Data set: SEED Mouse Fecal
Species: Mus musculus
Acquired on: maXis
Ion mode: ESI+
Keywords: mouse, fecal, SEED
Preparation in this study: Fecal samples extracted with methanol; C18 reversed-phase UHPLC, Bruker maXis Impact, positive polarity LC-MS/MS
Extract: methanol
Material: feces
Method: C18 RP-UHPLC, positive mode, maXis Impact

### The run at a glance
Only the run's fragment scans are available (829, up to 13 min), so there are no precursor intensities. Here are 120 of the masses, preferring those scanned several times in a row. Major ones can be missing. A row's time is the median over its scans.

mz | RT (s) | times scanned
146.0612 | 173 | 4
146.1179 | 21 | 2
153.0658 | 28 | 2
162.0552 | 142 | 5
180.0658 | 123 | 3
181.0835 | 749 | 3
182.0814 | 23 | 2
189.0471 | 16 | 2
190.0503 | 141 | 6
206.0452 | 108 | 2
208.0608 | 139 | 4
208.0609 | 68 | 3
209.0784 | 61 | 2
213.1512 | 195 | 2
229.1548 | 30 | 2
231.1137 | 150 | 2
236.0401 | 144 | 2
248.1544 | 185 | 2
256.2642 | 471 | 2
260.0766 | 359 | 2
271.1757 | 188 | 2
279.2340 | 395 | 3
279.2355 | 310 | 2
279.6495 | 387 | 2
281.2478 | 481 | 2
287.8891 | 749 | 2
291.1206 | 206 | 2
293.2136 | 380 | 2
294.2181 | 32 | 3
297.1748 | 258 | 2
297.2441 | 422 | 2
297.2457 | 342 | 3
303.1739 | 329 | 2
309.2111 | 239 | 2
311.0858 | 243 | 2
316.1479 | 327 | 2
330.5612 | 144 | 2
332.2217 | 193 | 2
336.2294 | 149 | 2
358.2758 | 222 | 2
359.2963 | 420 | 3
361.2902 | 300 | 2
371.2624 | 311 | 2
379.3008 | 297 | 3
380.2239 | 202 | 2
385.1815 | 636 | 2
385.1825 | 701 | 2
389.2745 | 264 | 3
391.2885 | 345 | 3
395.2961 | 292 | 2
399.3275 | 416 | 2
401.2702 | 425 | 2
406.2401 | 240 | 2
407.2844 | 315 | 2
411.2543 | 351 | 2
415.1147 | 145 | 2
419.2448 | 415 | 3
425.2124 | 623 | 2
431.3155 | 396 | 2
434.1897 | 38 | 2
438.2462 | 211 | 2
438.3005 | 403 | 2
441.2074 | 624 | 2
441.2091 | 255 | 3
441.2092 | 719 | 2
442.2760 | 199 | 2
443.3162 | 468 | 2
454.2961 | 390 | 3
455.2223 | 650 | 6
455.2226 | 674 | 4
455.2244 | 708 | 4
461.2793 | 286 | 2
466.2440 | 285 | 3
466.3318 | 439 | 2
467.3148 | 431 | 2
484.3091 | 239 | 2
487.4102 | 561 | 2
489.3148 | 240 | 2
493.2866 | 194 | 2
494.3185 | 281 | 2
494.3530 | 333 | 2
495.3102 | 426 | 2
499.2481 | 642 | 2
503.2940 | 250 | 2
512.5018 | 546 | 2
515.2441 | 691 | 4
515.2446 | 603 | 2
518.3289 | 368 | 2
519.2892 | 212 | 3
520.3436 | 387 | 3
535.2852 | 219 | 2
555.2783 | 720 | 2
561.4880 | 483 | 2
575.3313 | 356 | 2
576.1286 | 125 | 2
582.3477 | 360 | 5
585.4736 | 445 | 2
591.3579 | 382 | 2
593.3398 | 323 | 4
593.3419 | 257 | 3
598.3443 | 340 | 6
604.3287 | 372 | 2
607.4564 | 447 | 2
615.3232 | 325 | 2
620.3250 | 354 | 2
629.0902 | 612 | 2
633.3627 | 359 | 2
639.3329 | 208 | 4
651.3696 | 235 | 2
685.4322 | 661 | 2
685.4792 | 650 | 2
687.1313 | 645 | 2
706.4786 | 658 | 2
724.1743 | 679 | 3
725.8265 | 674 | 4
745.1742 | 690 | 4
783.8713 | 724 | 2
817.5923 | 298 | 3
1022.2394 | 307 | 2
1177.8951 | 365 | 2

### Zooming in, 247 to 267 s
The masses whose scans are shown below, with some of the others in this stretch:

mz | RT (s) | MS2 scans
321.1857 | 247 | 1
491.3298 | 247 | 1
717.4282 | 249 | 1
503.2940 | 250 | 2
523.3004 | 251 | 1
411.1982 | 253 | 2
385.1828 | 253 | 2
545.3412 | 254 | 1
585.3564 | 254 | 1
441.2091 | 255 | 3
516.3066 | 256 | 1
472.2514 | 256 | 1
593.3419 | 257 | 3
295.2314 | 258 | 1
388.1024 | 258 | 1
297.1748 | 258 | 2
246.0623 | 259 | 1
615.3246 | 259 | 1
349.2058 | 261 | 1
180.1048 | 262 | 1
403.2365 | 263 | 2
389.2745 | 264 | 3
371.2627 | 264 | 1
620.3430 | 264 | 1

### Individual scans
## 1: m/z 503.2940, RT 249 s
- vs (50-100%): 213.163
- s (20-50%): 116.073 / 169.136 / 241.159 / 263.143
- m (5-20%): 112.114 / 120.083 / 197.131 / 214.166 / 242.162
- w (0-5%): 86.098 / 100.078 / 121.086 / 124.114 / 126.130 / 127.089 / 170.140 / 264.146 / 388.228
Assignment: C26H39N4O6+; most likely C26H38N4O6 as [M+H]+. No structure assigned. A better scan would help confirm this.
Assigned peaks:
- 241.159 C17H21O+
- 120.083 C8H10N+
- 116.073 C5H10NO2+
- 112.114 C7H14N+

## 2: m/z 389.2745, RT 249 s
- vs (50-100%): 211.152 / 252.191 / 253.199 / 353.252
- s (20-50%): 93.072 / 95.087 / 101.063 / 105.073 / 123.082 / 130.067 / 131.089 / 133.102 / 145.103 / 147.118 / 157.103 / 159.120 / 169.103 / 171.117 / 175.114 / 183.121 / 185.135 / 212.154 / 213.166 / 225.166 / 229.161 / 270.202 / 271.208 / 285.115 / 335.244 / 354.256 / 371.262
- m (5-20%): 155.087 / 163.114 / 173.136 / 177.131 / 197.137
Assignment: C24H37O4+; most likely C24H40O6 as [M+H-2H2O]+. No structure assigned. Class: Steroids and steroid derivatives.
Assigned peaks:
- 371.262 C24H35O3+
- 353.252 C24H33O2+
- 271.208 C19H27O+
- 253.199 C19H25+
- 229.161 C16H21O+
- 225.166 C17H21+
- 213.166 C16H21+
- 185.135 C14H17+
- 175.114 C12H15O+
- 171.117 C13H15+
- 169.103 C13H13+
- 163.114 C11H15O+
- 157.103 C12H13+
- 155.087 C12H11+
- 147.118 C11H15+
- 145.103 C11H13+
- 133.102 C10H13+
- 123.082 C8H11O+
- 95.087 C7H11+
- 93.072 C7H9+
Chance of each structure for C24H40O6 [M+H-2H2O]+:
- 0.19 CC(CCC(=O)O)C1C(O)CC2C3C(O)C(O)C4CC(O)CCC4(C)C3CCC21C (in silico)
- 0.81 none of these

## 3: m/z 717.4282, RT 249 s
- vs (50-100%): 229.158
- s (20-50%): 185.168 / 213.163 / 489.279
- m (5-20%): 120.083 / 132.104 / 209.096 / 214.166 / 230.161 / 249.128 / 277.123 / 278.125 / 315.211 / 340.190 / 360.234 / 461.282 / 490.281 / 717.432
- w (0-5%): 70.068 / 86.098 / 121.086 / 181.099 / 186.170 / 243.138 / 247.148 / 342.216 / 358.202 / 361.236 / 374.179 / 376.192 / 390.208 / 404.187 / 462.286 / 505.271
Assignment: C36H57N6O9+; most likely C36H56N6O9 as [M+H]+. No structure assigned.
Assigned peaks:
- 249.128 C18H17O+
- 209.096 C15H13O+
- 132.104 C6H14NO2+
- 120.083 C8H10N+

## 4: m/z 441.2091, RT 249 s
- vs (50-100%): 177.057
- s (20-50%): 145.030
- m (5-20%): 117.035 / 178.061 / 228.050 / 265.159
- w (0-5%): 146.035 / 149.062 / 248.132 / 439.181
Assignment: Tentatively Diferuloyl putrescine, COc1cc(C=CC(=O)NCCCCNC(=O)C=Cc2ccc(O)c(OC)c2)ccc1O or a related isomer (C24H28N2O6, [M+H]+). A better scan would help confirm this.
Assigned peaks:
- 228.050 C9H10NO6+
- 145.030 C9H5O2+
- 117.035 C8H5O+
Chance of each structure for C24H28N2O6 [M+H]+:
- 0.40 Diferuloyl putrescine, COc1cc(C=CC(=O)NCCCCNC(=O)C=Cc2ccc(O)c(OC)c2)ccc1O
- 0.08 COc1ccc(C=CC(=O)NCCCCNC(=O)C=Cc2ccc(OC)c(O)c2)cc1O
- 0.52 none of these

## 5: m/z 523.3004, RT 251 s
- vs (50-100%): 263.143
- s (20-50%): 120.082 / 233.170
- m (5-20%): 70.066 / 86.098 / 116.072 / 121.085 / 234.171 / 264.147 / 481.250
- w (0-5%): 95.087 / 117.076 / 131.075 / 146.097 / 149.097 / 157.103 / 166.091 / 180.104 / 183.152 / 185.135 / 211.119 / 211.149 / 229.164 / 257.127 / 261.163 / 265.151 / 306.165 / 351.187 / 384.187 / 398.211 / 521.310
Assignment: C29H39N4O5+; most likely C29H38N4O5 as [M+H]+. No structure assigned. A better scan would help confirm this.
Assigned peaks:
- 481.250 C26H33N4O5+
- 211.149 C16H19+
- 120.082 C8H10N+
- 116.072 C5H10NO2+
- 86.098 C5H12N+
- 70.066 C4H8N+
Chance of each structure for C29H38N4O5 [M+H]+:
- 0.08 CCC(C)C(NC(=O)C(N)Cc1ccccc1)C(=O)N1CCCC1C(=O)NC(Cc1ccccc1)C(=O)O (in silico)
- 0.07 CC(C)CC(NC(=O)C(N)Cc1ccccc1)C(=O)N1CCCC1C(=O)NC(Cc1ccccc1)C(=O)O (in silico)
- 0.85 none of these

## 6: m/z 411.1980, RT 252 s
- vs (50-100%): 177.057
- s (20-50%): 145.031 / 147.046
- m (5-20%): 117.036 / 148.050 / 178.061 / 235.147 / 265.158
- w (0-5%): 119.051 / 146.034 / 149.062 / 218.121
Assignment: Likely COc1cc(C=CC(=O)NCCCCNC(=O)C=Cc2ccc(O)cc2)ccc1O (C23H26N2O5, [M+H]+). Class: Cinnamic acids and derivatives. A better scan would help confirm this.
Assigned peaks:
- 218.121 C13H16NO2+ from *CCCCNC(=O)C=Cc1ccc(O)cc1
- 149.062 C9H9O2+
- 147.046 C9H7O2+ coumaroyl acylium
- 145.031 C9H5O2+
- 119.051 C8H7O+ from *C=Cc1ccc(O)cc1
- 117.036 C8H5O+
Chance of each structure for C23H26N2O5 [M+H]+:
- 0.73 COc1cc(C=CC(=O)NCCCCNC(=O)C=Cc2ccc(O)cc2)ccc1O
- 0.27 none of these

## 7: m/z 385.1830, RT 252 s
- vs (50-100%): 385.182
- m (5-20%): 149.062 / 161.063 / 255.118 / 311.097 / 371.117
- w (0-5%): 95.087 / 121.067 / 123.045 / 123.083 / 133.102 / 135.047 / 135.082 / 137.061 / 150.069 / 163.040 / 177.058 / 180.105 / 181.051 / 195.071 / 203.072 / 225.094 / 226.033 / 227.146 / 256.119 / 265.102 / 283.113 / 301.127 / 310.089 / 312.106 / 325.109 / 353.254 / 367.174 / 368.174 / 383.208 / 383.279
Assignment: Tentative formulas, best first: C18H29N2O5S+ 0.15. Precursor loses H2O to 367.174. By mass alone: 123.083 C8H11O+, 95.087 C7H11+.

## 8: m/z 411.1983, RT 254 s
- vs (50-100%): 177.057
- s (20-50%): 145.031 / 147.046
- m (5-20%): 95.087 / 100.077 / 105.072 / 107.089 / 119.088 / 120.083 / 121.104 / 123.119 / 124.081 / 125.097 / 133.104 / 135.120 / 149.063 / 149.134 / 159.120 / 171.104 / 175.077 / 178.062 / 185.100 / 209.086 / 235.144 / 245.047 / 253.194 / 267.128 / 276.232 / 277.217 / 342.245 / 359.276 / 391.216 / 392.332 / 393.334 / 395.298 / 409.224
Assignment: Tentative composition C23H27N2O5+. A better scan would help confirm this.
Assigned peaks:
- 245.047 C13H9O5+
- 235.144 C13H19N2O2+
- 177.057 C10H9O3+
- 175.077 C11H11O2+
- 171.104 C9H15O3+
- 149.134 C11H17+
- 147.046 C9H7O2+
- 145.031 C9H5O2+
- 125.097 C8H13O+
- 123.119 C9H15+
- 120.083 C8H10N+
- 119.088 C9H11+
- 105.072 C8H9+
- 100.077 C5H10NO+
- 95.087 C7H11+
Chance of each structure for C23H26N2O5 [M+H]+:
- 0.25 COc1cc(C=CC(=O)NCCCCNC(=O)C=Cc2ccc(O)cc2)ccc1O
- 0.04 Coumaroyl feruloylputrescine, COc1cc(C=CC(=O)N(CCCCN)C(=O)C=Cc2ccc(O)cc2)ccc1O
- 0.04 COc1ccc(C=CC(=O)NCCCCNC(=O)C=Cc2cccc(O)c2)cc1O
- 0.67 none of these

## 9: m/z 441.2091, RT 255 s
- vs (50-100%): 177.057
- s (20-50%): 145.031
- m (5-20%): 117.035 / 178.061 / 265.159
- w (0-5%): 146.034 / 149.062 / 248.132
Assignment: Tentatively Diferuloyl putrescine, COc1cc(C=CC(=O)NCCCCNC(=O)C=Cc2ccc(O)c(OC)c2)ccc1O (C24H28N2O6, [M+H]+). Class: Cinnamic acids and derivatives. A better scan would help confirm this.
Assigned peaks:
- 145.031 C9H5O2+
- 117.035 C8H5O+
Chance of each structure for C24H28N2O6 [M+H]+:
- 0.70 Diferuloyl putrescine, COc1cc(C=CC(=O)NCCCCNC(=O)C=Cc2ccc(O)c(OC)c2)ccc1O
- 0.30 none of these

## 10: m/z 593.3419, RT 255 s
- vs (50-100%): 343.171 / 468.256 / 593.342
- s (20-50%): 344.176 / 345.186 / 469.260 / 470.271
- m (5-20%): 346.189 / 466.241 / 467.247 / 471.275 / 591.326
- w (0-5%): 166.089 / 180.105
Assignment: C33H45N4O6+; most likely C33H44N4O6 as [M+H]+. No structure assigned. Class: Tetrapyrroles and derivatives. A better scan would help confirm this.
Assigned peaks:
- 593.342 precursor
- 467.247 C28H35O6+
- 166.089 C9H12NO2+
Chance of each structure for C33H44N4O6 [M+H]+:
- 0.10 CCC1=C(C)C(=O)NC1CC1=NC(=Cc2[nH]c(CC3NC(=O)C(CC)C3C)c(C)c2CCC(=O)O)C(CCC(=O)O)=C1C (in silico)
- 0.03 CCC=C(C)C(Cc1[nH]c(C=C2N=C(CC3NC(=O)C(C)=C3CC)C(C)=C2CCC(=O)O)c(CCC(=O)O)c1C)NC=O
- 0.87 none of these

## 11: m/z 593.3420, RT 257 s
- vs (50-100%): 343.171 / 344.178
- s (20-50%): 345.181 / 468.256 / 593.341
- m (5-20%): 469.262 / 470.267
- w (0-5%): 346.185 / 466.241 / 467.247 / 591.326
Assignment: C33H45N4O6+; most likely C33H44N4O6 as [M+H]+. No structure assigned. Class: Tetrapyrroles and derivatives. A better scan would help confirm this.
Assigned peaks:
- 593.341 precursor
- 469.262 C28H37O6+
- 344.178 C22H22N3O+
Chance of each structure for C33H44N4O6 [M+H]+:
- 0.10 CCC1=C(C)C(=O)NC1CC1=NC(=Cc2[nH]c(CC3NC(=O)C(CC)C3C)c(C)c2CCC(=O)O)C(CCC(=O)O)=C1C (in silico)
- 0.03 CCC=C(C)C(Cc1[nH]c(C=C2N=C(CC3NC(=O)C(C)=C3CC)C(C)=C2CCC(=O)O)c(CCC(=O)O)c1C)NC=O
- 0.87 none of these

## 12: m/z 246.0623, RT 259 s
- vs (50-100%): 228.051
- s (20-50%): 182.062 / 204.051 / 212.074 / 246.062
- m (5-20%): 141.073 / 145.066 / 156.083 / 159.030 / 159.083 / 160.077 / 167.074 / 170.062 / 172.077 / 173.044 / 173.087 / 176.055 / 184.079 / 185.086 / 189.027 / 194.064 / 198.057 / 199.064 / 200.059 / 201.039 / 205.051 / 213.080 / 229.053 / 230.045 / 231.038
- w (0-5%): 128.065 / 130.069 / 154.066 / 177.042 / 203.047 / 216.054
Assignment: C13H12NO2S+; most likely C13H11NO2S as [M+H]+. No structure assigned.
Assigned peaks:
- 246.062 precursor
- 228.051 C13H10NOS+
- 212.074 C13H10NO2+
- 201.039 C12H9OS+
- 198.057 C12H8NO2+
- 176.055 C10H10NS+
- 173.044 C11H9S+
- 172.077 C11H10NO+
- 170.062 C11H8NO+
- 160.077 C10H10NO+
- 159.083 C11H11O+
- 156.083 C11H10N+
- 145.066 C10H9O+

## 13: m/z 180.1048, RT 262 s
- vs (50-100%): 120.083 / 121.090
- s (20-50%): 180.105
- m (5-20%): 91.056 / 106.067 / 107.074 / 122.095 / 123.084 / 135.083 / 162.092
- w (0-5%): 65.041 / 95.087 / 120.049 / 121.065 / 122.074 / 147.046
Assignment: Tentative formulas, best first: C10H14NO2+ 0.74. The first would be C10H13NO2 as [M+H]+. Assuming C10H14NO2+: peaks explained: 162.092 C10H12NO+, 135.083 C9H11O+, 120.083 C8H10N+, 106.067 C7H8N+, 95.087 C7H11+, 91.056 C7H7+. Precursor loses CH3NO to 135.083, C2H4O2 to 120.083.

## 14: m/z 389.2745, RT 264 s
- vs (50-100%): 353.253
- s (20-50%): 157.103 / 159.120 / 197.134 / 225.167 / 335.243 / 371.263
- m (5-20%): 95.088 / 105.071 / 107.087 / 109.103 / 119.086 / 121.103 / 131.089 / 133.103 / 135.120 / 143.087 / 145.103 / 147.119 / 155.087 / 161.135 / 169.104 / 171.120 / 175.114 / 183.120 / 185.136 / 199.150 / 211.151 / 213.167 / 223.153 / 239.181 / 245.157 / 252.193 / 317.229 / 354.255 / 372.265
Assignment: C24H37O4+; most likely C24H40O6 as [M+H-2H2O]+. No structure assigned. Class: Steroids and steroid derivatives.
Assigned peaks:
- 371.263 C24H35O3+
- 353.253 C24H33O2+
- 317.229 C24H29+
- 245.157 C16H21O2+
- 239.181 C18H23+
- 225.167 C17H21+
- 213.167 C16H21+
- 211.151 C16H19+
- 199.150 C15H19+
- 197.134 C15H17+
- 185.136 C14H17+
- 175.114 C12H15O+
- 169.104 C13H13+
- 161.135 C12H17+
- 157.103 C12H13+
- 155.087 C12H11+
- 147.119 C11H15+
- 145.103 C11H13+
- 143.087 C11H11+
- 133.103 C10H13+
- 121.103 C9H13+
- 119.086 C9H11+
- 109.103 C8H13+
- 107.087 C8H11+
- 105.071 C8H9+
Chance of each structure:
- 0.11 3beta,7alpha,12alpha-Trihydroxychol-5-en-24-oic Acid, CC(CCC(=O)O)C1CCC2C3C(O)C=C4CC(O)CCC4(C)C3CC(O)C12C as [M+H-H2O]+
- 0.05 CC(CCC(=O)O)C1CCC2C3C(O)C(O)C4CC(O)CCC4(C)C3CC(O)C12C as [M+H-2H2O]+
- 0.04 CC(CCC(=O)O)C1CCC2C3C(=O)C(O)C4CC(O)CCC4(C)C3CCC12C as [M+H-H2O]+
- 0.80 none of these

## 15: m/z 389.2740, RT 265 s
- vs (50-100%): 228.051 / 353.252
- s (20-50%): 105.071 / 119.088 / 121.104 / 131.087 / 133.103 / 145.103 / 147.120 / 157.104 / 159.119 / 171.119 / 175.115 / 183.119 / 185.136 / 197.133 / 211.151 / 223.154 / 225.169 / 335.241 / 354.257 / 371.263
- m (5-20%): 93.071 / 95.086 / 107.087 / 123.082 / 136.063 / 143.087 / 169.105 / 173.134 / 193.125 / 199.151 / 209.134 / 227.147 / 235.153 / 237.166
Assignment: Composition C24H37O4+; not identified further. Class: Steroids and steroid derivatives. A better scan would help confirm this.
Assigned peaks:
- 371.263 C24H35O3+
- 353.252 C24H33O2+
- 335.241 C24H31O+
- 211.151 C16H19+
- 209.134 C16H17+
- 199.151 C15H19+
- 197.133 C15H17+
- 193.125 C12H17O2+
- 183.119 C14H15+
- 173.134 C13H17+
- 171.119 C13H15+
- 159.119 C12H15+
- 157.104 C12H13+
- 145.103 C11H13+
- 143.087 C11H11+
- 133.103 C10H13+
- 131.087 C10H11+
- 123.082 C8H11O+
- 119.088 C9H11+
- 107.087 C8H11+
- 105.071 C8H9+
- 95.086 C7H11+
- 93.071 C7H9+
Chance of each structure:
- 0.07 3beta,7alpha,12alpha-Trihydroxychol-5-en-24-oic Acid, CC(CCC(=O)O)C1CCC2C3C(O)C=C4CC(O)CCC4(C)C3CC(O)C12C as [M+H-H2O]+
- 0.04 CC(CCC(=O)O)C1CCC2C3C(O)C(O)C4CC(O)CCC4(C)C3CC(O)C12C as [M+H-2H2O]+
- 0.89 none of these

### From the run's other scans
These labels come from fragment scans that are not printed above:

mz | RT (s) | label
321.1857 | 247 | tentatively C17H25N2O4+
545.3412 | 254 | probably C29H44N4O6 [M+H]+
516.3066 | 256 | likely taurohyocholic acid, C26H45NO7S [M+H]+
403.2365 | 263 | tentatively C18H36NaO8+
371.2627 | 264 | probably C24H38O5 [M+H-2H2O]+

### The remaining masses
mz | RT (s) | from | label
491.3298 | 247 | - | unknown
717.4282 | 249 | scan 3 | probably C36H56N6O9 [M+H]+
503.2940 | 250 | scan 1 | probably C26H38N4O6 [M+H]+
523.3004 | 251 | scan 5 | probably C29H38N4O5 [M+H]+
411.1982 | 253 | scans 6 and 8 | likely COc1cc(C=CC(=O)NCCCCNC(=O)C=Cc2ccc(O)cc2)ccc1O, C23H26N2O5 [M+H]+
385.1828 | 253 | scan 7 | unknown
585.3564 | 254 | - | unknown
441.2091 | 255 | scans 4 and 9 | tentatively Diferuloyl putrescine or an isomer, C24H28N2O6 [M+H]+
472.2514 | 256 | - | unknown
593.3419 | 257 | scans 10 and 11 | probably C33H44N4O6 [M+H]+
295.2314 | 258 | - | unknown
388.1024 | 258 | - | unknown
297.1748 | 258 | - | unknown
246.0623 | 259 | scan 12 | probably C13H11NO2S [M+H]+
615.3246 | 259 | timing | probably [M+Na]+ of the molecule that gives 593.3419 (C33H44N4O6)
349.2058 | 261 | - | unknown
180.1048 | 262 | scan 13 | unknown
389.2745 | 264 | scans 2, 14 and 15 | probably C24H40O6 [M+H-2H2O]+
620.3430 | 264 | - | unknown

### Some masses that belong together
- At 257 s, 2 masses probably come from one molecule, C33H44N4O6: 593.3419 [M+H]+ and 615.3246 [M+Na]+.